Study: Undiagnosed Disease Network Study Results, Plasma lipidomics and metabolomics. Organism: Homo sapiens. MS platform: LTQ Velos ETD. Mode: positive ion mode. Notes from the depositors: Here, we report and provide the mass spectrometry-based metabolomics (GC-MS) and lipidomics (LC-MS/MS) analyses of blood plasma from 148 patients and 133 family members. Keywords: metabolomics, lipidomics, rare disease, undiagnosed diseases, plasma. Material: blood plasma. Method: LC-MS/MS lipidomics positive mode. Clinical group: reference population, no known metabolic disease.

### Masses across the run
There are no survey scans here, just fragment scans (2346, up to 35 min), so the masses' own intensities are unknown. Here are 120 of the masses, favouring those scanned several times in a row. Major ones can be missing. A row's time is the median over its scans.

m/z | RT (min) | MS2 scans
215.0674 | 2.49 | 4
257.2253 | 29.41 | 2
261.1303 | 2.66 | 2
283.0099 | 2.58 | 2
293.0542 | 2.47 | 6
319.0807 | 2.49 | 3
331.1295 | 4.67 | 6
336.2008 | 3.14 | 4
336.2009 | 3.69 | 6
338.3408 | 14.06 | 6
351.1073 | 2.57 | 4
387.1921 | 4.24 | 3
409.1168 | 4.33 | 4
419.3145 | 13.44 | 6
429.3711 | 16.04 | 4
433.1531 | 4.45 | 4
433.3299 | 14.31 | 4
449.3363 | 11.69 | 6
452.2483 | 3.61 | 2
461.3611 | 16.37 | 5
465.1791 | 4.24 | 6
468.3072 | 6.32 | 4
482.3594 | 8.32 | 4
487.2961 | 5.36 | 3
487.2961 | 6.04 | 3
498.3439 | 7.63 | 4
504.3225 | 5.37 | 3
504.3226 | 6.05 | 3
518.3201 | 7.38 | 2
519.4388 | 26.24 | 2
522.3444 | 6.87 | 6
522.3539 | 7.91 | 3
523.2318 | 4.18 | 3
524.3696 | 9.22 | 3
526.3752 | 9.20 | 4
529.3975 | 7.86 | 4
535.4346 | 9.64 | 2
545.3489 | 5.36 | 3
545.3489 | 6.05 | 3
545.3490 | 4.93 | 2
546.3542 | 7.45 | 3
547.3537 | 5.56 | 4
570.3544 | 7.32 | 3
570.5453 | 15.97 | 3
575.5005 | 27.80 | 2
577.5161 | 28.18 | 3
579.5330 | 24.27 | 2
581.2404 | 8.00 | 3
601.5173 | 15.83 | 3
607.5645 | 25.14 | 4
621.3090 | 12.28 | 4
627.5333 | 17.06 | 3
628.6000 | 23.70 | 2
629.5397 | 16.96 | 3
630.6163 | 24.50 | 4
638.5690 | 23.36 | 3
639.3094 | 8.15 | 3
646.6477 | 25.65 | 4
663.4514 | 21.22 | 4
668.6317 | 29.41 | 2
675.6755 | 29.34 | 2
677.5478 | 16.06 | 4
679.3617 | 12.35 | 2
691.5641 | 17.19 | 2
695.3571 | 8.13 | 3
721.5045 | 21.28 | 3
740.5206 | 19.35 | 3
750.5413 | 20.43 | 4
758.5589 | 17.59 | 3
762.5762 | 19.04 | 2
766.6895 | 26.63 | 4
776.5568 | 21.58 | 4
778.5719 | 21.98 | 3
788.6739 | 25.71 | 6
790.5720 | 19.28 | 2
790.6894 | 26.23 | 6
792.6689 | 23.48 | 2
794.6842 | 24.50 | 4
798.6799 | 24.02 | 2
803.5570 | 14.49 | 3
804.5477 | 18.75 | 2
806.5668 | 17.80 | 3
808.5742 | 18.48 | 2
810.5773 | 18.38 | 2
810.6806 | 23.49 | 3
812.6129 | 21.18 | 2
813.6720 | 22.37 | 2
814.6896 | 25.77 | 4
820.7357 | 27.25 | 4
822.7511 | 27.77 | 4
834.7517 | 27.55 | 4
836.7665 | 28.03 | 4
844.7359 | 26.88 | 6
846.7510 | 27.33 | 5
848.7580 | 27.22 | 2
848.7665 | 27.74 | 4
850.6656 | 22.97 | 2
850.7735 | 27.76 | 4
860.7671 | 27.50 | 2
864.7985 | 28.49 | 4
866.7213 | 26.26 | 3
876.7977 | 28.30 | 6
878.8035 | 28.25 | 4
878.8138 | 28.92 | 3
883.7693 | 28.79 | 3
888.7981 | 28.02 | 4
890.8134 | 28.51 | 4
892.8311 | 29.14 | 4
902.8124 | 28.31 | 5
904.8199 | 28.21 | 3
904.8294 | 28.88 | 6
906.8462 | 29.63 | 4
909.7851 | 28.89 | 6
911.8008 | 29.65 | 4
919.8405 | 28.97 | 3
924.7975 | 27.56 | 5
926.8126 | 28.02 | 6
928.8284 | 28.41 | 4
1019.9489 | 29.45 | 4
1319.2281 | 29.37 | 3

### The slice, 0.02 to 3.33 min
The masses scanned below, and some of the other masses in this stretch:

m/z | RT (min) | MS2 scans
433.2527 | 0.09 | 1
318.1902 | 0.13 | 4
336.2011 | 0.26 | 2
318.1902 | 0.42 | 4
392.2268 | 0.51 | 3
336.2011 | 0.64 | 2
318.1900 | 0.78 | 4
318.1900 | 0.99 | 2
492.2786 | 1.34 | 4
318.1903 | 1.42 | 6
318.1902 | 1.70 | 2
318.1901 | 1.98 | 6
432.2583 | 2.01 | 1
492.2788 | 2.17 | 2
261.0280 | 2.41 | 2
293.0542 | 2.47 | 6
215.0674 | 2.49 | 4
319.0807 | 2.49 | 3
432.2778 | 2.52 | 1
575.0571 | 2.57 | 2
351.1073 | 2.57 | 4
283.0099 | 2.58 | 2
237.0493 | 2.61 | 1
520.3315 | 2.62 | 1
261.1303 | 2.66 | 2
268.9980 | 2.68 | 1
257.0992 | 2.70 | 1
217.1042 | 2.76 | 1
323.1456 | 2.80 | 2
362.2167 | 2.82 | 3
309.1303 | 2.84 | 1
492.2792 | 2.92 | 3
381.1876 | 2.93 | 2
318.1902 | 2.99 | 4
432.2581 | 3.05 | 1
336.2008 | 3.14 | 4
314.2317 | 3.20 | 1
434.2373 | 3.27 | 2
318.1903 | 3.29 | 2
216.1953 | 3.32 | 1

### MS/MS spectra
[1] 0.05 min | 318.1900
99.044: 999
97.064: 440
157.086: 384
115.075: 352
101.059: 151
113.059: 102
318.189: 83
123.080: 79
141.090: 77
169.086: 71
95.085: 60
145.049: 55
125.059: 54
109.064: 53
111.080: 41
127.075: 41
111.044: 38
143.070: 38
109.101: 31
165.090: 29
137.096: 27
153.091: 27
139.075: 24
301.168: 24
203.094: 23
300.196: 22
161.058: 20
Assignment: C15H28NO6+; most likely C15H24O6 as [M+NH4]+. No structure assigned.
Peak assignments:
- 318.189 C15H28NO6+ precursor
- 169.086 C9H13O3+ loss of C6H15NO3
- 157.086 C8H13O3+ loss of C7H15NO3
- 145.049 C6H9O4+ loss of C9H19NO2
- 141.090 C8H13O2+ loss of C7H15NO4
- 127.075 C7H11O2+ loss of C8H17NO4
- 125.059 C7H9O2+ loss of C8H19NO4
- 123.080 C8H11O+ loss of C7H17NO5
- 115.075 C6H11O2+
- 113.059 C6H9O2+
- 111.080 C7H11O+
- 109.064 C7H9O+
- 101.059 C5H9O2+
- 99.044 C5H7O2+
- 97.064 C6H9O+
- 95.085 C7H11+

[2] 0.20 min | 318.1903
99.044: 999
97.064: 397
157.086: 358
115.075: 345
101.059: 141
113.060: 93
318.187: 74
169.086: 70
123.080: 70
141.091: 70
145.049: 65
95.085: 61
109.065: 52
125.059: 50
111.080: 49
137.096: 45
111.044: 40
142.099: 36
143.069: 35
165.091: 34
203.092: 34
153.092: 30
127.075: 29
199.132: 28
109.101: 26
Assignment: C15H28NO6+; most likely C15H24O6 as [M+NH4]+. No structure assigned.
Peak assignments:
- 318.187 C15H28NO6+ precursor
- 169.086 C9H13O3+ loss of C6H15NO3
- 157.086 C8H13O3+ loss of C7H15NO3
- 145.049 C6H9O4+ loss of C9H19NO2
- 141.091 C8H13O2+ loss of C7H15NO4
- 137.096 C9H13O+ loss of C6H15NO5
- 125.059 C7H9O2+ loss of C8H19NO4
- 123.080 C8H11O+ loss of C7H17NO5
- 115.075 C6H11O2+
- 113.060 C6H9O2+
- 111.080 C7H11O+
- 109.065 C7H9O+
- 101.059 C5H9O2+
- 99.044 C5H7O2+
- 97.064 C6H9O+
- 95.085 C7H11+

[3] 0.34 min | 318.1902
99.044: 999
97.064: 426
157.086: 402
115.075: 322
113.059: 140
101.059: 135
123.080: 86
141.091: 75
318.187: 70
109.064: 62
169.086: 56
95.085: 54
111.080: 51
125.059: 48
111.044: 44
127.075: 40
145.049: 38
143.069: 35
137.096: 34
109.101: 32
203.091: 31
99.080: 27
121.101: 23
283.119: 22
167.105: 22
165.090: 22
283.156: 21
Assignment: C15H28NO6+; most likely C15H24O6 as [M+NH4]+. No structure assigned.
Peak assignments:
- 169.086 C9H13O3+ loss of C6H15NO3
- 157.086 C8H13O3+ loss of C7H15NO3
- 141.091 C8H13O2+ loss of C7H15NO4
- 127.075 C7H11O2+ loss of C8H17NO4
- 125.059 C7H9O2+ loss of C8H19NO4
- 123.080 C8H11O+ loss of C7H17NO5
- 115.075 C6H11O2+
- 113.059 C6H9O2+
- 111.080 C7H11O+
- 111.044 C6H7O2+
- 109.064 C7H9O+
- 101.059 C5H9O2+
- 99.044 C5H7O2+
- 97.064 C6H9O+
- 95.085 C7H11+

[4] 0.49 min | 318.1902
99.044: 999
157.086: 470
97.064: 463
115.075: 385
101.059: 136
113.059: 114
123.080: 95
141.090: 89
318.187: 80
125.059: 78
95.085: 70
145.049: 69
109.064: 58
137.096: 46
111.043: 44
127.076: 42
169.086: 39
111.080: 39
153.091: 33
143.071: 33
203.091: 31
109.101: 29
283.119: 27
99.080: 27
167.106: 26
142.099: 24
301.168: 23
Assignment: The ion is C15H28NO6+.
Peak assignments:
- 318.187 C15H28NO6+ precursor
- 157.086 C8H13O3+ loss of C7H15NO3
- 145.049 C6H9O4+ loss of C9H19NO2
- 141.090 C8H13O2+ loss of C7H15NO4
- 137.096 C9H13O+ loss of C6H15NO5
- 127.076 C7H11O2+ loss of C8H17NO4
- 125.059 C7H9O2+ loss of C8H19NO4
- 123.080 C8H11O+ loss of C7H17NO5
- 115.075 C6H11O2+
- 113.059 C6H9O2+
- 111.043 C6H7O2+
- 109.064 C7H9O+
- 101.059 C5H9O2+
- 99.044 C5H7O2+
- 97.064 C6H9O+
- 95.085 C7H11+

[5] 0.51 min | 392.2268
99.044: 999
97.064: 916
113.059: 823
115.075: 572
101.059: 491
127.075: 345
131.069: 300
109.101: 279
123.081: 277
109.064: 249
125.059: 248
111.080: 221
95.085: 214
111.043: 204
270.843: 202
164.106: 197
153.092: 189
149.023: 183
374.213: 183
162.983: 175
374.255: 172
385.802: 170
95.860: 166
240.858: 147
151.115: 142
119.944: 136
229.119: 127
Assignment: Ion formula probably C18H34NO8+.
Peak assignments:
- 164.106 C10H14NO+
- 149.023 C8H5O3+
- 131.069 C6H11O3+
- 127.075 C7H11O2+
- 125.059 C7H9O2+
- 123.081 C8H11O+
- 115.075 C6H11O2+
- 113.059 C6H9O2+
- 111.080 C7H11O+
- 111.043 C6H7O2+
- 109.101 C8H13+
- 109.064 C7H9O+
- 101.059 C5H9O2+
- 99.044 C5H7O2+
- 97.064 C6H9O+
- 95.085 C7H11+

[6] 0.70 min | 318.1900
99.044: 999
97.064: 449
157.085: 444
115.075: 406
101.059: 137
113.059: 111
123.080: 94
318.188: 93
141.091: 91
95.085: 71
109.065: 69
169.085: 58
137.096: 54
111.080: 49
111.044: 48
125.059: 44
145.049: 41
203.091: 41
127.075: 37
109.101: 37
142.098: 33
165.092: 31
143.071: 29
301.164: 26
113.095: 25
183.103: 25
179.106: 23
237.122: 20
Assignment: The ion is C15H28NO6+.
Peak assignments:
- 318.188 C15H28NO6+ precursor
- 203.091 C9H15O5+ loss of C6H13NO
- 169.085 C9H13O3+ loss of C6H15NO3
- 157.085 C8H13O3+ loss of C7H15NO3
- 145.049 C6H9O4+ loss of C9H19NO2
- 141.091 C8H13O2+ loss of C7H15NO4
- 137.096 C9H13O+ loss of C6H15NO5
- 125.059 C7H9O2+ loss of C8H19NO4
- 123.080 C8H11O+ loss of C7H17NO5
- 115.075 C6H11O2+
- 113.059 C6H9O2+
- 111.080 C7H11O+
- 111.044 C6H7O2+
- 109.065 C7H9O+
- 101.059 C5H9O2+
- 99.044 C5H7O2+
- 97.064 C6H9O+
- 95.085 C7H11+

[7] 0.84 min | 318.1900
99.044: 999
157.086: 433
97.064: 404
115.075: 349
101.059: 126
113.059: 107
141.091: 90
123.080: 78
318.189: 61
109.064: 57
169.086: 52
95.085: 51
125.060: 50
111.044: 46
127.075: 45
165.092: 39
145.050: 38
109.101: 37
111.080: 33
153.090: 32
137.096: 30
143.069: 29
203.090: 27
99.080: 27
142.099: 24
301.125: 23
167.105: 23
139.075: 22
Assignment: C15H28NO6+; most likely C15H24O6 as [M+NH4]+. No structure assigned.
Peak assignments:
- 318.189 C15H28NO6+ precursor
- 169.086 C9H13O3+ loss of C6H15NO3
- 157.086 C8H13O3+ loss of C7H15NO3
- 141.091 C8H13O2+ loss of C7H15NO4
- 127.075 C7H11O2+ loss of C8H17NO4
- 125.060 C7H9O2+ loss of C8H19NO4
- 123.080 C8H11O+ loss of C7H17NO5
- 115.075 C6H11O2+
- 113.059 C6H9O2+
- 111.044 C6H7O2+
- 109.064 C7H9O+
- 101.059 C5H9O2+
- 99.044 C5H7O2+
- 97.064 C6H9O+
- 95.085 C7H11+

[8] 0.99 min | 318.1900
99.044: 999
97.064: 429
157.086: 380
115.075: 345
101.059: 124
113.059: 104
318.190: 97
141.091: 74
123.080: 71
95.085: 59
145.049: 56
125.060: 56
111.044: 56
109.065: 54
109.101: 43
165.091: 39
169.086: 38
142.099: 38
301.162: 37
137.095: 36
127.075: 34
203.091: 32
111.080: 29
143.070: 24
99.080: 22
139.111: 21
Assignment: The ion is C15H28NO6+.
Peak assignments:
- 318.190 C15H28NO6+ precursor
- 157.086 C8H13O3+ loss of C7H15NO3
- 145.049 C6H9O4+ loss of C9H19NO2
- 141.091 C8H13O2+ loss of C7H15NO4
- 125.060 C7H9O2+ loss of C8H19NO4
- 123.080 C8H11O+ loss of C7H17NO5
- 115.075 C6H11O2+
- 113.059 C6H9O2+
- 111.044 C6H7O2+
- 109.101 C8H13+
- 109.065 C7H9O+
- 101.059 C5H9O2+
- 99.044 C5H7O2+
- 97.064 C6H9O+
- 95.085 C7H11+

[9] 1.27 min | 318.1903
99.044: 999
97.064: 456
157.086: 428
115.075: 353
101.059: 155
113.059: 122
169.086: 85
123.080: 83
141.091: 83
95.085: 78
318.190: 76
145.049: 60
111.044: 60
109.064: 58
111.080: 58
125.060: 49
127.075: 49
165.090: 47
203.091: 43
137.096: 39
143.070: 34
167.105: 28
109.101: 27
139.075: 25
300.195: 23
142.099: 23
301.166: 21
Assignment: The ion is C15H28NO6+.
Peak assignments:
- 318.190 C15H28NO6+ precursor
- 203.091 C9H15O5+ loss of C6H13NO
- 169.086 C9H13O3+ loss of C6H15NO3
- 165.090 C10H13O2+
- 157.086 C8H13O3+ loss of C7H15NO3
- 145.049 C6H9O4+ loss of C9H19NO2
- 141.091 C8H13O2+ loss of C7H15NO4
- 127.075 C7H11O2+ loss of C8H17NO4
- 125.060 C7H9O2+ loss of C8H19NO4
- 123.080 C8H11O+ loss of C7H17NO5
- 115.075 C6H11O2+
- 113.059 C6H9O2+
- 111.080 C7H11O+
- 111.044 C6H7O2+
- 109.064 C7H9O+
- 101.059 C5H9O2+
- 99.044 C5H7O2+
- 97.064 C6H9O+
- 95.085 C7H11+

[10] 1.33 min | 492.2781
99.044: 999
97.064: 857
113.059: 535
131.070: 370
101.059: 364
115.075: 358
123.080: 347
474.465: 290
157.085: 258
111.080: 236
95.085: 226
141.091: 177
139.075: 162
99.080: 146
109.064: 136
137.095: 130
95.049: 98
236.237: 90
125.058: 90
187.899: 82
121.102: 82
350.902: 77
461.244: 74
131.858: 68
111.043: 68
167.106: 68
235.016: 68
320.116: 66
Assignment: The ion is C23H42NO10+.
Peak assignments:
- 236.237 C16H30N+
- 167.106 C10H15O2+
- 157.085 C8H13O3+
- 141.091 C8H13O2+
- 139.075 C8H11O2+
- 131.070 C6H11O3+
- 123.080 C8H11O+
- 121.102 C9H13+
- 115.075 C6H11O2+
- 113.059 C6H9O2+
- 111.080 C7H11O+
- 111.043 C6H7O2+
- 109.064 C7H9O+
- 101.059 C5H9O2+
- 99.080 C6H11O+
- 99.044 C5H7O2+
- 97.064 C6H9O+
- 95.085 C7H11+
- 95.049 C6H7O+

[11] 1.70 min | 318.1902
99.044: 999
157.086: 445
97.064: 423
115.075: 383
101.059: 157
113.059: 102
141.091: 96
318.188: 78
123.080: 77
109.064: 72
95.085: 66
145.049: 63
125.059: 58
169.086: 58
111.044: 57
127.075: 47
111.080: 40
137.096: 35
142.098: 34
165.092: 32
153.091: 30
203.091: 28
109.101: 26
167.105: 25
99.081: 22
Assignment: C15H28NO6+; most likely C15H24O6 as [M+NH4]+. No structure assigned.
Peak assignments:
- 318.188 C15H28NO6+ precursor
- 169.086 C9H13O3+ loss of C6H15NO3
- 157.086 C8H13O3+ loss of C7H15NO3
- 145.049 C6H9O4+ loss of C9H19NO2
- 141.091 C8H13O2+ loss of C7H15NO4
- 127.075 C7H11O2+ loss of C8H17NO4
- 125.059 C7H9O2+ loss of C8H19NO4
- 123.080 C8H11O+ loss of C7H17NO5
- 115.075 C6H11O2+
- 113.059 C6H9O2+
- 111.044 C6H7O2+
- 109.064 C7H9O+
- 101.059 C5H9O2+
- 99.044 C5H7O2+
- 97.064 C6H9O+
- 95.085 C7H11+

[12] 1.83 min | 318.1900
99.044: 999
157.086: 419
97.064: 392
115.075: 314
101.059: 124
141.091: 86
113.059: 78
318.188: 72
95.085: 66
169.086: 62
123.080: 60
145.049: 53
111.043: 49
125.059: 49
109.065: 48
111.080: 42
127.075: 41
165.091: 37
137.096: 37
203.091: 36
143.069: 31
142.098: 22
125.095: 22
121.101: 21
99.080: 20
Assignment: C15H28NO6+; most likely C15H24O6 as [M+NH4]+. No structure assigned.
Peak assignments:
- 318.188 C15H28NO6+ precursor
- 169.086 C9H13O3+ loss of C6H15NO3
- 157.086 C8H13O3+ loss of C7H15NO3
- 145.049 C6H9O4+ loss of C9H19NO2
- 141.091 C8H13O2+ loss of C7H15NO4
- 127.075 C7H11O2+ loss of C8H17NO4
- 125.059 C7H9O2+ loss of C8H19NO4
- 123.080 C8H11O+ loss of C7H17NO5
- 115.075 C6H11O2+
- 113.059 C6H9O2+
- 111.080 C7H11O+
- 111.043 C6H7O2+
- 109.065 C7H9O+
- 101.059 C5H9O2+
- 99.044 C5H7O2+
- 97.064 C6H9O+
- 95.085 C7H11+

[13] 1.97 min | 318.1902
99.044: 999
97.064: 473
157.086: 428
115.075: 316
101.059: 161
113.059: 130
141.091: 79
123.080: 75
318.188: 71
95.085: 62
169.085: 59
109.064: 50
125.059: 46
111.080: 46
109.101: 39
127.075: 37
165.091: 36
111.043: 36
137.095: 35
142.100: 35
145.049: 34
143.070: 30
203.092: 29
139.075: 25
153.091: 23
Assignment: The ion is C15H28NO6+.
Peak assignments:
- 318.188 C15H28NO6+ precursor
- 169.085 C9H13O3+ loss of C6H15NO3
- 157.086 C8H13O3+ loss of C7H15NO3
- 141.091 C8H13O2+ loss of C7H15NO4
- 125.059 C7H9O2+ loss of C8H19NO4
- 123.080 C8H11O+ loss of C7H17NO5
- 115.075 C6H11O2+
- 113.059 C6H9O2+
- 111.080 C7H11O+
- 109.064 C7H9O+
- 101.059 C5H9O2+
- 99.044 C5H7O2+
- 97.064 C6H9O+
- 95.085 C7H11+

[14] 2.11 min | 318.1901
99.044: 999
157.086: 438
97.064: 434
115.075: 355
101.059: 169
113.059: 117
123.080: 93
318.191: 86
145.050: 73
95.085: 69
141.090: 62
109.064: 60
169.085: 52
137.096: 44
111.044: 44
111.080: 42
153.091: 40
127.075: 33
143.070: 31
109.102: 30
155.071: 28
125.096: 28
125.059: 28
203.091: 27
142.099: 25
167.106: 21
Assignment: The ion is C15H28NO6+.
Peak assignments:
- 318.191 C15H28NO6+ precursor
- 169.085 C9H13O3+ loss of C6H15NO3
- 157.086 C8H13O3+ loss of C7H15NO3
- 153.091 C9H13O2+ loss of C6H15NO4
- 145.050 C6H9O4+ loss of C9H19NO2
- 141.090 C8H13O2+ loss of C7H15NO4
- 137.096 C9H13O+ loss of C6H15NO5
- 123.080 C8H11O+ loss of C7H17NO5
- 115.075 C6H11O2+
- 113.059 C6H9O2+
- 111.080 C7H11O+
- 111.044 C6H7O2+
- 109.064 C7H9O+
- 101.059 C5H9O2+
- 99.044 C5H7O2+
- 97.064 C6H9O+
- 95.085 C7H11+

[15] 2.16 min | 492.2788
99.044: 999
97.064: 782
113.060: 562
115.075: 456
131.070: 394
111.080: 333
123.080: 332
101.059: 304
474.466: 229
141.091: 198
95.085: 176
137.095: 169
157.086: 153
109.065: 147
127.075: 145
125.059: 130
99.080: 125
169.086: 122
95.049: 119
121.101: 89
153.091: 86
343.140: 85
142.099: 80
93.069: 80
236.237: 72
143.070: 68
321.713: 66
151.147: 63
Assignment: The ion is C23H42NO10+.
Peak assignments:
- 236.237 C16H30N+
- 169.086 C9H13O3+
- 157.086 C8H13O3+
- 153.091 C9H13O2+
- 151.147 C11H19+
- 143.070 C7H11O3+
- 141.091 C8H13O2+
- 137.095 C9H13O+
- 131.070 C6H11O3+
- 127.075 C7H11O2+
- 125.059 C7H9O2+
- 123.080 C8H11O+
- 121.101 C9H13+
- 115.075 C6H11O2+
- 113.060 C6H9O2+
- 111.080 C7H11O+
- 109.065 C7H9O+
- 101.059 C5H9O2+
- 99.080 C6H11O+
- 99.044 C5H7O2+
- 97.064 C6H9O+
- 95.085 C7H11+
- 95.049 C6H7O+
- 93.069 C7H9+

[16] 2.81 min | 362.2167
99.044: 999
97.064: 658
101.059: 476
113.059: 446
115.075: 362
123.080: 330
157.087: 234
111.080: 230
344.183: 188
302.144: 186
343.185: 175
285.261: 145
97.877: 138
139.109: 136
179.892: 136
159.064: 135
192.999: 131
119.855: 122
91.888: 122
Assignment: The ion is C17H32NO7+.
Peak assignments:
- 344.183 C17H28O7+•
- 159.064 C7H11O4+
- 123.080 C8H11O+
- 115.075 C6H11O2+
- 113.059 C6H9O2+
- 111.080 C7H11O+
- 101.059 C5H9O2+
- 99.044 C5H7O2+
- 97.064 C6H9O+
Possible structures for C17H28O7 [M+NH4]+ (probability):
- [6-oxo-6-(2-prop-2-enoyloxyethoxy)hexyl] 6-hydroxyhexanoate, C=CC(=O)OCCOC(=O)CCCCCOC(=O)CCCCCO 0.11
- C=CC(=O)OCCCOC(C1COC(C)(C)O1)C1COC(C)(C)O1 0.04
- other 0.85

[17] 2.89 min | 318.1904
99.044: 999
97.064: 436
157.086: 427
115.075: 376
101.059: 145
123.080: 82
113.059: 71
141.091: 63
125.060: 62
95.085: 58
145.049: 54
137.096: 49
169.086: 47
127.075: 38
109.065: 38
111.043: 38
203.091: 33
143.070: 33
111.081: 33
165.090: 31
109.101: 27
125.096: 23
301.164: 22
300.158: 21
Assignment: The ion is C15H28NO6+.
Peak assignments:
- 169.086 C9H13O3+ loss of C6H15NO3
- 157.086 C8H13O3+ loss of C7H15NO3
- 145.049 C6H9O4+ loss of C9H19NO2
- 141.091 C8H13O2+ loss of C7H15NO4
- 137.096 C9H13O+ loss of C6H15NO5
- 125.060 C7H9O2+ loss of C8H19NO4
- 123.080 C8H11O+ loss of C7H17NO5
- 115.075 C6H11O2+
- 113.059 C6H9O2+
- 101.059 C5H9O2+
- 99.044 C5H7O2+
- 97.064 C6H9O+
- 95.085 C7H11+

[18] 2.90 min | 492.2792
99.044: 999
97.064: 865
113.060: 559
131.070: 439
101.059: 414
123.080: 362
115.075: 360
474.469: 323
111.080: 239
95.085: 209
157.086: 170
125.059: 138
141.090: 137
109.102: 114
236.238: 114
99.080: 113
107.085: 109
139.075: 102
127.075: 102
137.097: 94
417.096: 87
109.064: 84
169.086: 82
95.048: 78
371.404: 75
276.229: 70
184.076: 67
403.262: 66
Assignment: The ion is C23H42NO10+.
Peak assignments:
- 236.238 C16H30N+
- 184.076 C12H10NO+
- 169.086 C9H13O3+
- 157.086 C8H13O3+
- 141.090 C8H13O2+
- 139.075 C8H11O2+
- 137.097 C9H13O+
- 131.070 C6H11O3+
- 127.075 C7H11O2+
- 125.059 C7H9O2+
- 123.080 C8H11O+
- 115.075 C6H11O2+
- 113.060 C6H9O2+
- 111.080 C7H11O+
- 109.102 C8H13+
- 109.064 C7H9O+
- 107.085 C8H11+
- 101.059 C5H9O2+
- 99.080 C6H11O+
- 99.044 C5H7O2+
- 97.064 C6H9O+
- 95.085 C7H11+
- 95.048 C6H7O+

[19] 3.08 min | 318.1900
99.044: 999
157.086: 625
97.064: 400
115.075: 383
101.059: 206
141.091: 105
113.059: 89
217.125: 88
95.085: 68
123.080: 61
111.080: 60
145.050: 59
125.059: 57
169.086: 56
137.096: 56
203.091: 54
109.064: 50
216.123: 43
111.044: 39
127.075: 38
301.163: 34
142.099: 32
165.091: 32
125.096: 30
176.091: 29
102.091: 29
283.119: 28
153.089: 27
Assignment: The ion is C15H28NO6+.
Peak assignments:
- 216.123 C10H18NO4+ loss of C5H10O2
- 203.091 C9H15O5+ loss of C6H13NO
- 169.086 C9H13O3+ loss of C6H15NO3
- 157.086 C8H13O3+ loss of C7H15NO3
- 145.050 C6H9O4+ loss of C9H19NO2
- 141.091 C8H13O2+ loss of C7H15NO4
- 137.096 C9H13O+ loss of C6H15NO5
- 125.059 C7H9O2+ loss of C8H19NO4
- 123.080 C8H11O+ loss of C7H17NO5
- 115.075 C6H11O2+
- 113.059 C6H9O2+
- 111.080 C7H11O+
- 109.064 C7H9O+
- 101.059 C5H9O2+
- 99.044 C5H7O2+
- 97.064 C6H9O+
- 95.085 C7H11+

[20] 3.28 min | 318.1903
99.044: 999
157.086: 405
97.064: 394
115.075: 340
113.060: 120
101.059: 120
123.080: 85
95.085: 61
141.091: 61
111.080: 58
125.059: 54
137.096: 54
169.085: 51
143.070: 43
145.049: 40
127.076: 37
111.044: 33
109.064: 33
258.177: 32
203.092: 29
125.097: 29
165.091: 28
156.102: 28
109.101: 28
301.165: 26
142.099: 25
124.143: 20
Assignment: The ion is C15H28NO6+.
Peak assignments:
- 169.085 C9H13O3+ loss of C6H15NO3
- 157.086 C8H13O3+ loss of C7H15NO3
- 143.070 C7H11O3+ loss of C8H17NO3
- 141.091 C8H13O2+ loss of C7H15NO4
- 137.096 C9H13O+ loss of C6H15NO5
- 125.059 C7H9O2+ loss of C8H19NO4
- 123.080 C8H11O+ loss of C7H17NO5
- 115.075 C6H11O2+
- 113.060 C6H9O2+
- 111.080 C7H11O+
- 101.059 C5H9O2+
- 99.044 C5H7O2+
- 97.064 C6H9O+
- 95.085 C7H11+

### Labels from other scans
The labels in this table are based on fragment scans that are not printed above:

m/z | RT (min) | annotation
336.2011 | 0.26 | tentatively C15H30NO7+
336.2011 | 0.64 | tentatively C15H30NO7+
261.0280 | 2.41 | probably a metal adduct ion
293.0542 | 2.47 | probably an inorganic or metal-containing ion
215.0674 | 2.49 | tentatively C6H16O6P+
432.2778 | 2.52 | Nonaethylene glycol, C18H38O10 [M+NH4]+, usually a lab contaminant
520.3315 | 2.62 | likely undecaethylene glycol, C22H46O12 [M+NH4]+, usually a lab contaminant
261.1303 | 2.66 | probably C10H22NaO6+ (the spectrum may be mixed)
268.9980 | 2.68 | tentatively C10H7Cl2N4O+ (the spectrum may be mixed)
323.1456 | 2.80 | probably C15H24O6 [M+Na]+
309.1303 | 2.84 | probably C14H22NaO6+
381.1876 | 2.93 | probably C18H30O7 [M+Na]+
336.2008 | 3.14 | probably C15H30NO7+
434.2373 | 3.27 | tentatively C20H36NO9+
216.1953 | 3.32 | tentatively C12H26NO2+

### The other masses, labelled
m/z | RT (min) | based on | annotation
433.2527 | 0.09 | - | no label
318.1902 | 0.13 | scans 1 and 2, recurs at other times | probably C15H24O6 [M+NH4]+ (perhaps background, or a peak's tail)
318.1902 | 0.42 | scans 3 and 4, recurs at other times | probably C15H24O6 [M+NH4]+ (perhaps background, or a peak's tail)
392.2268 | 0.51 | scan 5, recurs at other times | tentatively C18H34NO8+ (perhaps background, or a peak's tail)
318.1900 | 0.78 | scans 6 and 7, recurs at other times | probably C15H24O6 [M+NH4]+ (perhaps background, or a peak's tail)
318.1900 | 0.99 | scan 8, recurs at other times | C15H28NO6+ (perhaps background, or a peak's tail)
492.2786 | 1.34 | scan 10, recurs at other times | C23H42NO10+ (perhaps background, or a peak's tail)
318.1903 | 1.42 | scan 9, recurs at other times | C15H28NO6+ (perhaps background, or a peak's tail)
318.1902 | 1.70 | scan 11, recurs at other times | probably C15H24O6 [M+NH4]+ (perhaps background, or a peak's tail)
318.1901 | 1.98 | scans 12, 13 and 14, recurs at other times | probably C15H24O6 [M+NH4]+ (perhaps background, or a peak's tail)
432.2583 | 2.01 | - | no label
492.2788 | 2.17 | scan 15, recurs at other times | C23H42NO10+ (perhaps background, or a peak's tail)
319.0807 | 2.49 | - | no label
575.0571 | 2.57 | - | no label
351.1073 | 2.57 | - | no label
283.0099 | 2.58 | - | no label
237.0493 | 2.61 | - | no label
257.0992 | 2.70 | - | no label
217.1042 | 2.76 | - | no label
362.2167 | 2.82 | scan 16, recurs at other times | C17H32NO7+ (perhaps background, or a peak's tail)
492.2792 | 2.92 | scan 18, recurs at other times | C23H42NO10+ (perhaps background, or a peak's tail)
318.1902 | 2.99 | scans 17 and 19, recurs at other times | C15H28NO6+ (perhaps background, or a peak's tail)
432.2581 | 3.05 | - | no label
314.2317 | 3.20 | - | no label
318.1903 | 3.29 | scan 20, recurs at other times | C15H28NO6+ (perhaps background, or a peak's tail)